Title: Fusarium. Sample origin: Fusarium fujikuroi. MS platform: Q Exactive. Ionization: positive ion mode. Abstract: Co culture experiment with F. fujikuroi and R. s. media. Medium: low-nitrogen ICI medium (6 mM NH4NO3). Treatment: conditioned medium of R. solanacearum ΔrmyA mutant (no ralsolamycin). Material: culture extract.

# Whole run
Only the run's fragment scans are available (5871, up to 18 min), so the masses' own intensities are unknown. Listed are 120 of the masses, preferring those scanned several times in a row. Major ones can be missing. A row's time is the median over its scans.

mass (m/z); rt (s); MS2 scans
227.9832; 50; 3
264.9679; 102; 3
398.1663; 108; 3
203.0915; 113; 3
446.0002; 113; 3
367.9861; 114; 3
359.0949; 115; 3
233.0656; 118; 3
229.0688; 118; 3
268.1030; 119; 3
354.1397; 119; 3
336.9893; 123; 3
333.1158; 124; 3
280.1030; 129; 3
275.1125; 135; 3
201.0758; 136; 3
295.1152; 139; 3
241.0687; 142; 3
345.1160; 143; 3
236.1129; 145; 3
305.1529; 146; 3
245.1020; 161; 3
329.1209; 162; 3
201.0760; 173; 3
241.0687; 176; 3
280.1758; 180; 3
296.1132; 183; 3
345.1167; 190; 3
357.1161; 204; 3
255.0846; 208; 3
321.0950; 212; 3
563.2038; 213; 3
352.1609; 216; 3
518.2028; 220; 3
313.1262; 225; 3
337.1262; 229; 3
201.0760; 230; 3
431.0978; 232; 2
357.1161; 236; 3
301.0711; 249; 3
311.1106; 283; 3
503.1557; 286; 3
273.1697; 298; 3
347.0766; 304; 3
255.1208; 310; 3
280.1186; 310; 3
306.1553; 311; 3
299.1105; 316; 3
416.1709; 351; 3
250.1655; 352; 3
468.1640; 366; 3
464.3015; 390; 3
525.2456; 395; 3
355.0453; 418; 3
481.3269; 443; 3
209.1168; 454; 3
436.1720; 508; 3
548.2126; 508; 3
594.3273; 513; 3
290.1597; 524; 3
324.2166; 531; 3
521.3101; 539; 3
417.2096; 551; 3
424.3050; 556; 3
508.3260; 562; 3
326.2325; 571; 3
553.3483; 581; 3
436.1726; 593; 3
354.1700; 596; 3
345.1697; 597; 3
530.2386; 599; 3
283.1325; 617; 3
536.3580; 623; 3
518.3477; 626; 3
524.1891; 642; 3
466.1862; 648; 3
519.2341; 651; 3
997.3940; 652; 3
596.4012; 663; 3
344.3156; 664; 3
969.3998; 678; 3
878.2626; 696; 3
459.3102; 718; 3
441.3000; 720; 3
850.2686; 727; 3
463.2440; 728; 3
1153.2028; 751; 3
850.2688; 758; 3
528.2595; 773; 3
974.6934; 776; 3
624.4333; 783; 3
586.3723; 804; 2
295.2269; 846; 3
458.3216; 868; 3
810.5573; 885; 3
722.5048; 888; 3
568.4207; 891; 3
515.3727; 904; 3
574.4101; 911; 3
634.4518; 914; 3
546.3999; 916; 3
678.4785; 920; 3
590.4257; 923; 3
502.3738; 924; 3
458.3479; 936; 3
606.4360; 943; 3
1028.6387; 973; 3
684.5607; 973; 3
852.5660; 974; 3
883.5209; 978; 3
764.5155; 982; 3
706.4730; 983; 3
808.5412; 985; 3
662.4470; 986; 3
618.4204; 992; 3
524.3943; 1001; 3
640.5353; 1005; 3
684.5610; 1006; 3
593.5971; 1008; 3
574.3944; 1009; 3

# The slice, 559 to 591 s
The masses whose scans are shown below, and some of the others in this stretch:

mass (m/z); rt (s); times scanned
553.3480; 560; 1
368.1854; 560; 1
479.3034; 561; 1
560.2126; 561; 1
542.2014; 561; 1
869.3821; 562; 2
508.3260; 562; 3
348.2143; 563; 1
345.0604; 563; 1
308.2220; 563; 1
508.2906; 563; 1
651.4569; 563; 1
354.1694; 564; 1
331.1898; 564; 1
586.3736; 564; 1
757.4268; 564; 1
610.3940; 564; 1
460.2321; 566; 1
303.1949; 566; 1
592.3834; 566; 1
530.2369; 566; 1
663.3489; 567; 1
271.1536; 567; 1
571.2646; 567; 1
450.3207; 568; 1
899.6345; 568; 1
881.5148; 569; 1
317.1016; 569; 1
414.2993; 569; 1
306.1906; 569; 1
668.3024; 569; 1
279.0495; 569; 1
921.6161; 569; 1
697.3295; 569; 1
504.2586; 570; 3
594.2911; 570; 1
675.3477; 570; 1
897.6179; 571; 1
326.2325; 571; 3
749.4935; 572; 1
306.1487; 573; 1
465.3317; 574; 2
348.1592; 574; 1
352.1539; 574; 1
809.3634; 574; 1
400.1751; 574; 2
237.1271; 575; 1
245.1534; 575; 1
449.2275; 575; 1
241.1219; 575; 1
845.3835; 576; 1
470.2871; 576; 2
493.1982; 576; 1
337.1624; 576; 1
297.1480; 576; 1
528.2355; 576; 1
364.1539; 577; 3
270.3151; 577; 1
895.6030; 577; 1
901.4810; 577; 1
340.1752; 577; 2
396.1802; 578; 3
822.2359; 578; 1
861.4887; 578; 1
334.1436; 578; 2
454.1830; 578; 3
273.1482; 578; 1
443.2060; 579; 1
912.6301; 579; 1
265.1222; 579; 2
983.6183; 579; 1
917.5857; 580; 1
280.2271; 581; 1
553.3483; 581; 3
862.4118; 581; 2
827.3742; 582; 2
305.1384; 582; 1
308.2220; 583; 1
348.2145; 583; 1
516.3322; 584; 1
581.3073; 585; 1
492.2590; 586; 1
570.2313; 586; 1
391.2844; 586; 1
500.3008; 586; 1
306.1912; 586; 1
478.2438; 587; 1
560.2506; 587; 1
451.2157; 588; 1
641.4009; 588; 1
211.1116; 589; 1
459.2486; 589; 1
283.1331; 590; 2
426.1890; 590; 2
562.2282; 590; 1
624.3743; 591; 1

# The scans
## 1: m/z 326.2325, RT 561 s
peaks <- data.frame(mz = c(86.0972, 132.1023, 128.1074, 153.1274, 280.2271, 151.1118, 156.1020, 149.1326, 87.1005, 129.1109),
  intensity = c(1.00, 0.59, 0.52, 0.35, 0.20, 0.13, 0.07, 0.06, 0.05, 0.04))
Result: The ion is C18H32NO4+. Class: Carboxylic acids and derivatives.
Peaks: 280.2271 C17H30NO2+; 156.1020 C8H14NO2+; 153.1274 C10H17O+; 151.1118 C10H15O+; 149.1326 C11H17+; 132.1023 C6H14NO2+; 128.1074 C7H14NO+; 86.0972 C5H12N+

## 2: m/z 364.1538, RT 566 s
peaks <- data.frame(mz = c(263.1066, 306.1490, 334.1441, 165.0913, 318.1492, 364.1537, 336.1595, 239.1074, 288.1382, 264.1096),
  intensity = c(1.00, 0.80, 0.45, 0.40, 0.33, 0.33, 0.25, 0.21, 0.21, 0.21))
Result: Best ion formula, uncertain: C22H22NO4+.
Peaks: 364.1537 C22H22NO4+ (precursor); 336.1595 C21H22NO3+; 334.1441 C21H20NO3+; 318.1492 C21H20NO2+; 306.1490 C20H20NO2+; 288.1382 C20H18NO+; 263.1066 C18H15O2+; 239.1074 C16H15O2+; 165.0913 C10H13O2+

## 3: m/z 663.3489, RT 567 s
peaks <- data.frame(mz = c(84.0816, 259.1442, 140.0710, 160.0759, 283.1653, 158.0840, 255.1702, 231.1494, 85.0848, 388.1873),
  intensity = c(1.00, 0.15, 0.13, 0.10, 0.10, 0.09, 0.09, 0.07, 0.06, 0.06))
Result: Best ion formula, uncertain: C35H47N6O7+.
Peaks: 388.1873 C20H26N3O5+; 259.1442 C15H19N2O2+; 231.1494 C14H19N2O+; 160.0759 C10H10NO+; 140.0710 C7H10NO2+; 84.0816 C5H10N+

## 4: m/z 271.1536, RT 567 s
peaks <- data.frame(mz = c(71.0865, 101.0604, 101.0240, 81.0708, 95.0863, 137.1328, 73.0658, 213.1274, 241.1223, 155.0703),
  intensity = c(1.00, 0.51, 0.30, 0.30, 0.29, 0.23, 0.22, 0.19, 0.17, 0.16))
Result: Best ion formula, uncertain: C14H23O5+.
Peaks: 155.0703 C8H11O3+; 137.1328 C10H17+; 101.0604 C5H9O2+; 101.0240 C4H5O3+; 95.0863 C7H11+; 81.0708 C6H9+; 73.0658 C4H9O+; 71.0865 C5H11+

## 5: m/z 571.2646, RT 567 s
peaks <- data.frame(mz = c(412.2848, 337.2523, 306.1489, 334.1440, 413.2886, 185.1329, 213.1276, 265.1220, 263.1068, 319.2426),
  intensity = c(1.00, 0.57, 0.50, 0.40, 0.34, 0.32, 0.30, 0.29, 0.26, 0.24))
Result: Unknown.

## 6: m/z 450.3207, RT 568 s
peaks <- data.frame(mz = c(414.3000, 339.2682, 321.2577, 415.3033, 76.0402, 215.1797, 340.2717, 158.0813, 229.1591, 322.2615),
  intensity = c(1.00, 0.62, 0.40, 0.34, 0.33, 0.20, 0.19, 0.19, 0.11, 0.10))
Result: The ion is C26H44NO5+. Class: Steroids and steroid derivatives. Possibly formed in the source.
Peaks: 414.3000 C26H40NO3+; 339.2682 C24H35O+; 321.2577 C24H33+; 229.1591 C16H21O+; 215.1797 C16H23+; 158.0813 C7H12NO3+; 76.0402 C2H6NO2+

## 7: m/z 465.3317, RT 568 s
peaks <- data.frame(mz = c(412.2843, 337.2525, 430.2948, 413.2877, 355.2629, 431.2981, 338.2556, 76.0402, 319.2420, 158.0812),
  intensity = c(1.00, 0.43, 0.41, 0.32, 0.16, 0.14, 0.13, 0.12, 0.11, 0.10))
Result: C26H45N2O5+; most likely C26H41NO5 as [M+NH4]+. No structure assigned. Class: Steroids and steroid derivatives.
Peaks: 430.2948 C26H40NO4+; 412.2843 C26H38NO3+; 355.2629 C24H35O2+; 337.2525 C24H33O+; 319.2420 C24H31+; 158.0812 C7H12NO3+; 76.0402 C2H6NO2+
Possible structures for C26H41NO5 [M+NH4]+ (probability): CC(CCC(=O)NCC(=O)O)C1CCC2C3CCC4CC(=O)CCC4(C)C3CC(O)C12C (in silico) (12%); none of these (88%)

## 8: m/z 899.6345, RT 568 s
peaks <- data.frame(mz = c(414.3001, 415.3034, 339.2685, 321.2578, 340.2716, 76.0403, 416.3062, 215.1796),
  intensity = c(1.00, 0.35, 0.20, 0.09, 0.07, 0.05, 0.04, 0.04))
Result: The ion is C52H87N2O10+. Class: Steroids and steroid derivatives.
Peaks: 414.3001 C26H40NO3+; 339.2685 C24H35O+; 321.2578 C24H33+; 215.1796 C16H23+; 76.0403 C2H6NO2+

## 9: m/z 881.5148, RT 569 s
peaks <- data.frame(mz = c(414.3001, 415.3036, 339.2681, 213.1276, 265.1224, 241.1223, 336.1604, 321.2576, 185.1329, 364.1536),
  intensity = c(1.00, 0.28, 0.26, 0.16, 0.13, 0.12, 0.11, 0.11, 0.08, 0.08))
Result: Unknown.

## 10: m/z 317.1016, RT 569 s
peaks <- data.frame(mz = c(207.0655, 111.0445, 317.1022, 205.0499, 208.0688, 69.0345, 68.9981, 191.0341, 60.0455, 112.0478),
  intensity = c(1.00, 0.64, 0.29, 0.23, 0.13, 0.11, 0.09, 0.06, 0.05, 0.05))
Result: C17H17O6+; most likely C17H16O6 as [M+H]+. No structure assigned.
Peaks: 317.1022 C17H17O6+ (precursor); 207.0655 C11H11O4+; 205.0499 C11H9O4+; 191.0341 C10H7O4+; 111.0445 C6H7O2+; 69.0345 C4H5O+; 68.9981 C3HO2+

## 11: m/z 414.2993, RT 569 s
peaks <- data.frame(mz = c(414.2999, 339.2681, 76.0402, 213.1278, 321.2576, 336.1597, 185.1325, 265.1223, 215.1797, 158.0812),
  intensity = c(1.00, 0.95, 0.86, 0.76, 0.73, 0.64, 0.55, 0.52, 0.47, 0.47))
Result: The ion is C26H40NO3+. Class: Steroids and steroid derivatives. Possibly formed in the source.
Peaks: 414.2999 C26H40NO3+ (precursor); 339.2681 C24H35O+; 321.2576 C24H33+; 215.1797 C16H23+; 213.1278 C15H17O+; 185.1325 C14H17+; 158.0812 C7H12NO3+; 76.0402 C2H6NO2+

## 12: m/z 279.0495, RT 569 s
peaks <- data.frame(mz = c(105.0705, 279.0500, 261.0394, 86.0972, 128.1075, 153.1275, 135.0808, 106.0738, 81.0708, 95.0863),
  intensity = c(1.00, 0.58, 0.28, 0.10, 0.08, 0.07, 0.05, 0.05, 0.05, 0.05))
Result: Losses from the precursor: H2O to 261.0394. Fragments with one fitting formula: 105.0705 C8H9+, 81.0708 C6H9+.

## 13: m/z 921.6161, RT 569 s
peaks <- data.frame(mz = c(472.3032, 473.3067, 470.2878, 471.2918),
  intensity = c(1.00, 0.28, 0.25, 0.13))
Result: The ion is C52H86N2NaO10+. Class: Steroids and steroid derivatives.

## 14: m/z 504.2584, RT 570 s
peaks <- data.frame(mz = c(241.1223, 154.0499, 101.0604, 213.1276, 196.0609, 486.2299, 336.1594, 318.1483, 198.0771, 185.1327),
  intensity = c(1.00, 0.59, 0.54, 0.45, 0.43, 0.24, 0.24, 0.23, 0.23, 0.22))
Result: C27H38NO8+; most likely C27H37NO8 as [M+H]+. No structure assigned.
Peaks: 336.1594 C18H24O6+•; 318.1483 C18H22O5+•; 241.1223 C16H17O2+; 213.1276 C15H17O+; 198.0771 C9H12NO4+; 196.0609 C9H10NO4+; 185.1327 C14H17+; 154.0499 C7H8NO3+; 101.0604 C5H9O2+

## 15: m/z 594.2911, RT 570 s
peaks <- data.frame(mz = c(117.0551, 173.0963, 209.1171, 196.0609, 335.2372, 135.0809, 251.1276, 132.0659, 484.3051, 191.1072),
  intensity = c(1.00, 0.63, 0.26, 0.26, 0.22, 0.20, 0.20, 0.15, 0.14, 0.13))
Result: The ion is C30H44NO11+. Class: Benzene and substituted derivatives.
Peaks: 335.2372 C24H31O+; 251.1276 C14H19O4+; 209.1171 C12H17O3+; 196.0609 C9H10NO4+; 191.1072 C12H15O2+; 173.0963 C12H13O+; 135.0809 C9H11O+; 117.0551 C5H9O3+

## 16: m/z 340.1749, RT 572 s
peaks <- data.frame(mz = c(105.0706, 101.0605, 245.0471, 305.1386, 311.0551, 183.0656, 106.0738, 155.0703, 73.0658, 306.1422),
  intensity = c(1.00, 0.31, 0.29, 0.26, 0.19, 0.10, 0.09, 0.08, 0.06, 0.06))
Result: C17H26NO6+; most likely C17H22O6 as [M+NH4]+. No structure assigned.
Peaks: 305.1386 C17H21O5+; 183.0656 C9H11O4+; 155.0703 C8H11O3+; 105.0706 C8H9+; 101.0605 C5H9O2+; 73.0658 C4H9O+

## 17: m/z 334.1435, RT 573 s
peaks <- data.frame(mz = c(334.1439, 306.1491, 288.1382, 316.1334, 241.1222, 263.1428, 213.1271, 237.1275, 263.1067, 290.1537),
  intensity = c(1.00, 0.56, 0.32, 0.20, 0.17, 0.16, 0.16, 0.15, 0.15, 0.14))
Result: The ion is C21H20NO3+.
Peaks: 334.1439 C21H20NO3+ (precursor); 316.1334 C21H18NO2+; 306.1491 C20H20NO2+; 288.1382 C20H18NO+; 263.1428 C19H19O+; 263.1067 C18H15O2+; 241.1222 C16H17O2+; 237.1275 C17H17O+

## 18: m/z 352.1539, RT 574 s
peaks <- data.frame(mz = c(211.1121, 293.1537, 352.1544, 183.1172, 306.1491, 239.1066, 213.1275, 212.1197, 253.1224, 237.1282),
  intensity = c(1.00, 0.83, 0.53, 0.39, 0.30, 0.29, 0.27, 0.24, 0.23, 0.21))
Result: The ion is C21H22NO4+.
Peaks: 352.1544 C21H22NO4+ (precursor); 306.1491 C20H20NO2+; 293.1537 C20H21O2+; 253.1224 C17H17O2+; 239.1066 C16H15O2+; 237.1282 C17H17O+; 213.1275 C15H17O+; 212.1197 C15H16O+•; 211.1121 C15H15O+; 183.1172 C14H15+

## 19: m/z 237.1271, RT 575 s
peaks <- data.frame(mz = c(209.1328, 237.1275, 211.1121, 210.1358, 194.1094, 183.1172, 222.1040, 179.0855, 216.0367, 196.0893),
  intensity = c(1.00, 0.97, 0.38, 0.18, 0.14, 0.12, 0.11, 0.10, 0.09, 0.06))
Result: Best ion formula, uncertain: C17H17O+.
Peaks: 237.1275 C17H17O+ (precursor); 222.1040 C16H14O+•; 211.1121 C15H15O+; 209.1328 C16H17+; 194.1094 C15H14+•; 183.1172 C14H15+; 179.0855 C14H11+

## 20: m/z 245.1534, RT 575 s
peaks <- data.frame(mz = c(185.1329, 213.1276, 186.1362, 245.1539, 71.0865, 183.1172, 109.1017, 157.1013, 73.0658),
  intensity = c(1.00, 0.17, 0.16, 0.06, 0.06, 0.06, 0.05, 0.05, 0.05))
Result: The ion is C16H21O2+.
Peaks: 245.1539 C16H21O2+ (precursor); 213.1276 C15H17O+; 185.1329 C14H17+; 183.1172 C14H15+; 157.1013 C12H13+; 109.1017 C8H13+; 73.0658 C4H9O+; 71.0865 C5H11+

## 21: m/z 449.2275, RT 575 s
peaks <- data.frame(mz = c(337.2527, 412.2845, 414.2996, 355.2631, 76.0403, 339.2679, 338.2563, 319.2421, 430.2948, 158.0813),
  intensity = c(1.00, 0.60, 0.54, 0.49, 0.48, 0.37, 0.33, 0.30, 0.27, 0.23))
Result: Fragments with one fitting formula: 76.0403 C2H6NO2+.

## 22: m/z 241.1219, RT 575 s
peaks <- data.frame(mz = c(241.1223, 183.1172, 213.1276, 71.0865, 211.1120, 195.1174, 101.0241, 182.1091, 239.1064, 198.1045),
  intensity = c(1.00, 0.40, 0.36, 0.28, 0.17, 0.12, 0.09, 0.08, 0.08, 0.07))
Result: The ion is C16H17O2+.
Peaks: 241.1223 C16H17O2+ (precursor); 213.1276 C15H17O+; 211.1120 C15H15O+; 198.1045 C14H14O+•; 195.1174 C15H15+; 183.1172 C14H15+; 182.1091 C14H14+•; 71.0865 C5H11+

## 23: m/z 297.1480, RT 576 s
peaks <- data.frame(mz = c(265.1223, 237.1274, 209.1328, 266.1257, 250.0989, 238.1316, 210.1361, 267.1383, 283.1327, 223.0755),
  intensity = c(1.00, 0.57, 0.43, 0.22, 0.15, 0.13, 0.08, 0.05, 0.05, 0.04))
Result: The ion is C19H21O3+.
Peaks: 283.1327 C18H19O3+; 267.1383 C18H19O2+; 265.1223 C18H17O2+; 250.0989 C17H14O2+•; 237.1274 C17H17O+; 223.0755 C15H11O2+; 209.1328 C16H17+

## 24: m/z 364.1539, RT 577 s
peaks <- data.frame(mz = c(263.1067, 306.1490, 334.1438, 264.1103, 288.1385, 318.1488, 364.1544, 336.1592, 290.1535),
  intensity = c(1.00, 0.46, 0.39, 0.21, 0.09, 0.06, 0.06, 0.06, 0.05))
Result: The ion is C22H22NO4+.
Peaks: 364.1544 C22H22NO4+ (precursor); 336.1592 C21H22NO3+; 334.1438 C21H20NO3+; 318.1488 C21H20NO2+; 306.1490 C20H20NO2+; 288.1385 C20H18NO+; 263.1067 C18H15O2+

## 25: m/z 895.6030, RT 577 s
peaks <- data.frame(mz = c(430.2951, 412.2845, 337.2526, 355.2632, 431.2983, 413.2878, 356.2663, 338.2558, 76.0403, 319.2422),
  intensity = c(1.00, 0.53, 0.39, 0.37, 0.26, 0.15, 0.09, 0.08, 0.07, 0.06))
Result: Elutes with scan 7, and the two masses fit one molecule, C26H41NO5, as [M+NH4]+ there and [2M+H]+ here. That would make the ion C52H83N2O10+.
Peaks: 430.2951 C26H40NO4+; 412.2845 C26H38NO3+; 355.2632 C24H35O2+; 337.2526 C24H33O+; 319.2422 C24H31+; 76.0403 C2H6NO2+

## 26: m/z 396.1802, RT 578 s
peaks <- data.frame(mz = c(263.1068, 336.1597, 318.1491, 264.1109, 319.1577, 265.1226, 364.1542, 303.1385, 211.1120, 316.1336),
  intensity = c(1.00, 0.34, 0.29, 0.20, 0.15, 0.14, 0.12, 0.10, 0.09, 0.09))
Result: The ion is C23H26NO5+.
Peaks: 364.1542 C22H22NO4+; 336.1597 C21H22NO3+; 319.1577 C21H21NO2+•; 318.1491 C21H20NO2+; 316.1336 C21H18NO2+; 303.1385 C21H19O2+; 265.1226 C18H17O2+; 263.1068 C18H15O2+; 211.1120 C15H15O+

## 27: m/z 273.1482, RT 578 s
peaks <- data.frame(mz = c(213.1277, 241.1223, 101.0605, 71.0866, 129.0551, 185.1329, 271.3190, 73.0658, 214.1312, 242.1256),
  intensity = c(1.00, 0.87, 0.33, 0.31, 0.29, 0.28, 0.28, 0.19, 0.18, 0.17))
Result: The ion is C17H21O3+.
Peaks: 241.1223 C16H17O2+; 213.1277 C15H17O+; 185.1329 C14H17+; 129.0551 C6H9O3+; 101.0605 C5H9O2+; 73.0658 C4H9O+; 71.0866 C5H11+

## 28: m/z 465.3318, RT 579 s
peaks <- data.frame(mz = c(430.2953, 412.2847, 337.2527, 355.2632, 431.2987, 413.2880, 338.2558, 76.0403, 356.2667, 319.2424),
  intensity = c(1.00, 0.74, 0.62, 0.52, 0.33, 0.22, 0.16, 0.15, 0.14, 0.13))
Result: C26H45N2O5+; most likely C26H41NO5 as [M+NH4]+. No structure assigned. Class: Steroids and steroid derivatives.
Peaks: 430.2953 C26H40NO4+; 412.2847 C26H38NO3+; 355.2632 C24H35O2+; 337.2527 C24H33O+; 319.2424 C24H31+; 76.0403 C2H6NO2+
Possible structures for C26H41NO5 [M+NH4]+ (probability): CC(CCC(=O)NCC(=O)O)C1CCC2C3CCC4CC(=O)CCC4(C)C3CC(O)C12C (in silico) (12%); none of these (88%)

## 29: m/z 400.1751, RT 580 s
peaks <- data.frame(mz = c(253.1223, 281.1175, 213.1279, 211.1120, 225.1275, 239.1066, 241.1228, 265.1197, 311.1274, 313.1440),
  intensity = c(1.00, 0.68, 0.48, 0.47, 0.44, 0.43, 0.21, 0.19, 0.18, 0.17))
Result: The ion is C22H26NO6+.
Peaks: 313.1440 C19H21O4+; 281.1175 C18H17O3+; 253.1223 C17H17O2+; 241.1228 C16H17O2+; 239.1066 C16H15O2+; 225.1275 C16H17O+; 213.1279 C15H17O+; 211.1120 C15H15O+

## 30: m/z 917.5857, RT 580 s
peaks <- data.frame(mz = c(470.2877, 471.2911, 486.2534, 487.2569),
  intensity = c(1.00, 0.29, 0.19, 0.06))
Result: Best ion formula, uncertain: C52H82N2NaO10+.

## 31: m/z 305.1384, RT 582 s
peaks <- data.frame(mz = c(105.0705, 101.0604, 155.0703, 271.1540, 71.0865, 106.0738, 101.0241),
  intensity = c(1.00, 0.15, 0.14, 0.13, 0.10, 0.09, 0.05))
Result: Appears at about the same time as scan 16, and the two masses fit one molecule, C17H22O6, as [M+NH4]+ there and [M+H-H2O]+ here. The ion is then C17H21O5+.
Peaks: 155.0703 C8H11O3+; 105.0705 C8H9+; 101.0604 C5H9O2+; 101.0241 C4H5O3+; 71.0865 C5H11+

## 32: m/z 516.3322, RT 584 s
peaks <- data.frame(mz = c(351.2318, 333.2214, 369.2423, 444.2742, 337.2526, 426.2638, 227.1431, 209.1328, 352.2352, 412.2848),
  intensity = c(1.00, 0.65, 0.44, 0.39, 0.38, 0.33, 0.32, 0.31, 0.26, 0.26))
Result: No confident match or formula.

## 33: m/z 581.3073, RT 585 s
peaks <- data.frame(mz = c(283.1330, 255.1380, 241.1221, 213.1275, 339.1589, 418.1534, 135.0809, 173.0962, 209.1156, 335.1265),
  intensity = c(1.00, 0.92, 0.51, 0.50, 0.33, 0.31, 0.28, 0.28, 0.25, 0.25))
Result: Fragments with one fitting formula: 135.0809 C9H11O+.

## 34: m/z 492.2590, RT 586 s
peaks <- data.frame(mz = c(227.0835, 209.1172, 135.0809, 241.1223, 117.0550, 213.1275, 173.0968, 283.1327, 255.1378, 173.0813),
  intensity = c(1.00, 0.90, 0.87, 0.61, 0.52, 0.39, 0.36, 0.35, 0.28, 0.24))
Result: Fragments with one fitting formula: 135.0809 C9H11O+, 117.0550 C5H9O3+.

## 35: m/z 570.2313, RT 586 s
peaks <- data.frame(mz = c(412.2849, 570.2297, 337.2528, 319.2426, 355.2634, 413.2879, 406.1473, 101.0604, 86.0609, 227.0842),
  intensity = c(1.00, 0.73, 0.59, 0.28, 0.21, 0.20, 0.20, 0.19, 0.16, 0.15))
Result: Fragments with one fitting formula: 101.0604 C5H9O2+, 86.0609 C4H8NO+.

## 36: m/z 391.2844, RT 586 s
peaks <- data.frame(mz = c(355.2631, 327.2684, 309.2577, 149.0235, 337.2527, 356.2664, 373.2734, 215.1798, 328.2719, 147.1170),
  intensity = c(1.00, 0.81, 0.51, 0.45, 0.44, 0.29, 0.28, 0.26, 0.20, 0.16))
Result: [M+H]+, C24H38O4, CC(CCC(=O)O)C1CCC2C3CCC4CC(O)CCC4(C)C3CC(=O)C12C, 12-Ketolithocholic acid [level 2]. Class: Steroids and steroid derivatives.
Peaks: 373.2734 C24H37O3+; 355.2631 C24H35O2+; 337.2527 C24H33O+; 327.2684 C23H35O+; 309.2577 C23H33+; 215.1798 C16H23+; 147.1170 C11H15+

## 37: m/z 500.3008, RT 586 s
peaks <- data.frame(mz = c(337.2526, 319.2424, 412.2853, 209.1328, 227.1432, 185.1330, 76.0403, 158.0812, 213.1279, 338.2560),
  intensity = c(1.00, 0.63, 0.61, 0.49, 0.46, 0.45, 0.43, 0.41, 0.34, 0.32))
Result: Formula candidates: C29H42NO6+, score 0.77. Under C29H42NO6+: assigned product ions: 412.2853 C26H38NO3+, 337.2526 C24H33O+, 319.2424 C24H31+, 227.1432 C16H19O+, 213.1279 C15H17O+, 209.1328 C16H17+, 185.1330 C14H17+, 158.0812 C7H12NO3+, 76.0403 C2H6NO2+.

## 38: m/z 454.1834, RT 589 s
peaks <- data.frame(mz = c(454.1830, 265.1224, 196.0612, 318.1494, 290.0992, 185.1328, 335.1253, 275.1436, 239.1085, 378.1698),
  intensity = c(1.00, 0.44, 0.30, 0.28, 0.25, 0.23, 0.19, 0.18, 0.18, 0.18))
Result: Best ion formula, uncertain: C23H29NNaO7+. This ion alone may not settle the call.
Peaks: 454.1830 C23H29NNaO7+ (precursor); 335.1253 C19H20NaO4+; 318.1494 C21H20NO2+; 275.1436 C20H19O+; 265.1224 C18H17O2+; 239.1085 C16H15O2+; 196.0612 C9H10NO4+; 185.1328 C14H17+

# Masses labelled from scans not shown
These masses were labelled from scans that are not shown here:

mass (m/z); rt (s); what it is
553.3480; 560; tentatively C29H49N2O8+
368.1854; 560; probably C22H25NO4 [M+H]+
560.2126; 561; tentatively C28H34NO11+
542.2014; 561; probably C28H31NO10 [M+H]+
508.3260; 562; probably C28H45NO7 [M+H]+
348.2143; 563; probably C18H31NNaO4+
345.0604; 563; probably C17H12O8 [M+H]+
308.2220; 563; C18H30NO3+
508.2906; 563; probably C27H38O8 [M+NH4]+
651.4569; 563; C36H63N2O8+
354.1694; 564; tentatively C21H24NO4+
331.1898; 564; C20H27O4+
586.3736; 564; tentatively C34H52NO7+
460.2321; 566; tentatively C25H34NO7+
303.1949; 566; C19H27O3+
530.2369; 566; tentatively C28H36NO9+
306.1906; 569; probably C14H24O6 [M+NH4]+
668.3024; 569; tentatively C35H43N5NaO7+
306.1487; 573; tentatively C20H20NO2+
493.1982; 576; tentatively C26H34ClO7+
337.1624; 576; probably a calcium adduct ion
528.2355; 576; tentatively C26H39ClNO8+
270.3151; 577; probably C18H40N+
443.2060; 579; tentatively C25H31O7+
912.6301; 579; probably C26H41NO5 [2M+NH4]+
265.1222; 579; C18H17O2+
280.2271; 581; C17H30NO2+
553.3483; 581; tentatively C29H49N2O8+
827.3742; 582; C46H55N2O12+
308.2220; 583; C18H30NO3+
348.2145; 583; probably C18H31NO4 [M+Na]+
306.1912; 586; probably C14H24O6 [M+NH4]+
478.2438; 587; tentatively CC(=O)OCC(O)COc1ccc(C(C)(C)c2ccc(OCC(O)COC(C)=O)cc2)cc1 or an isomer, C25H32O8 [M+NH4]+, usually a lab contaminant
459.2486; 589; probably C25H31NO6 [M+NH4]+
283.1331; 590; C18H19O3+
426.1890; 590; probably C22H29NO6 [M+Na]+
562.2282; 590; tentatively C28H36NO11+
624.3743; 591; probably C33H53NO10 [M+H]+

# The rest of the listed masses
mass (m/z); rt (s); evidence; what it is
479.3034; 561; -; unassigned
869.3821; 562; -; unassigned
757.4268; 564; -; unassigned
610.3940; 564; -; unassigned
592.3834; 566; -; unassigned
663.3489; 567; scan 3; tentatively C35H47N6O7+
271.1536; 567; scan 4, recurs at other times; tentatively C14H23O5+ (perhaps background, or a peak's tail)
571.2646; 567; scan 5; unassigned
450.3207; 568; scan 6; C26H44NO5+
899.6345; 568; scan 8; C52H87N2O10+
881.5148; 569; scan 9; unassigned
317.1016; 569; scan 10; probably C17H16O6 [M+H]+
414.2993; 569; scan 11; C26H40NO3+
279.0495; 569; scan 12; unassigned
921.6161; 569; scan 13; C52H86N2NaO10+
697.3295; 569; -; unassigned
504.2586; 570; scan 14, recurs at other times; probably C27H37NO8 [M+H]+ (perhaps background, or a peak's tail)
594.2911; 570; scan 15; C30H44NO11+
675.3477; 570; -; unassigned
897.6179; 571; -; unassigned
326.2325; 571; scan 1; C18H32NO4+
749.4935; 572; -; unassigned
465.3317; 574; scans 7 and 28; probably C26H41NO5 [M+NH4]+
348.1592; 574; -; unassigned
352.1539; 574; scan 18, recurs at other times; C21H22NO4+ (perhaps background, or a peak's tail)
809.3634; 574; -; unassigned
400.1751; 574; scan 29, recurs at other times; C22H26NO6+ (perhaps background, or a peak's tail)
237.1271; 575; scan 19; tentatively C17H17O+
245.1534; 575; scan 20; C16H21O2+
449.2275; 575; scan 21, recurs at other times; unassigned (perhaps background, or a peak's tail)
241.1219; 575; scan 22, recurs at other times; C16H17O2+ (perhaps background, or a peak's tail)
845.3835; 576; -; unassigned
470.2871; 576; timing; probably [M+Na]+ of the molecule that gives 465.3317 (C26H41NO5)
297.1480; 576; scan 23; C19H21O3+
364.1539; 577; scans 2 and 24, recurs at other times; tentatively C22H22NO4+ (perhaps background, or a peak's tail)
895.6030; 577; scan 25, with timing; probably [2M+H]+ of the molecule that gives 465.3317 (C26H41NO5)
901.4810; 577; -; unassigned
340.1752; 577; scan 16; probably C17H22O6 [M+NH4]+
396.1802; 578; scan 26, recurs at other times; C23H26NO5+ (perhaps background, or a peak's tail)
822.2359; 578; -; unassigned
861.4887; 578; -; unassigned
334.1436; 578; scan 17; C21H20NO3+
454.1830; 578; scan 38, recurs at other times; tentatively C23H29NNaO7+ (perhaps background, or a peak's tail)
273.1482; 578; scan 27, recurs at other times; C17H21O3+ (perhaps background, or a peak's tail)
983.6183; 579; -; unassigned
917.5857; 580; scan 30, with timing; probably [2M+Na]+ of the molecule that gives 912.6301 (C26H41NO5)
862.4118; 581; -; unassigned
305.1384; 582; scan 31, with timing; probably [M+H-H2O]+ of the molecule that gives 340.1752 (C17H22O6)
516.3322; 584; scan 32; unassigned
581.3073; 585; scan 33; unassigned
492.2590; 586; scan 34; unassigned
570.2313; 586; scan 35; unassigned
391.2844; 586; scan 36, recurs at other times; putatively 12-Ketolithocholic acid, C24H38O4 [M+H]+ (perhaps background, or a peak's tail)
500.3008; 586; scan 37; unassigned
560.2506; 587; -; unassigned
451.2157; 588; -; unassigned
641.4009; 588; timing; probably [M+NH4]+ of the molecule that gives 624.3743 (C33H53NO10)
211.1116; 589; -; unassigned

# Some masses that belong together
- At 574 s, 3 masses probably come from one molecule, C26H41NO5: 465.3317 [M+NH4]+, 470.2871 [M+Na]+ and 895.6030 [2M+H]+.
- At 577 s, 2 masses probably come from one molecule, C17H22O6: 340.1752 [M+NH4]+ and 305.1384 [M+H-H2O]+.
- At 579 s, 2 masses probably come from one molecule, C26H41NO5: 912.6301 [2M+NH4]+ and 917.5857 [2M+Na]+.
- At 591 s, 2 masses probably come from one molecule, C33H53NO10: 624.3743 [M+H]+ and 641.4009 [M+NH4]+.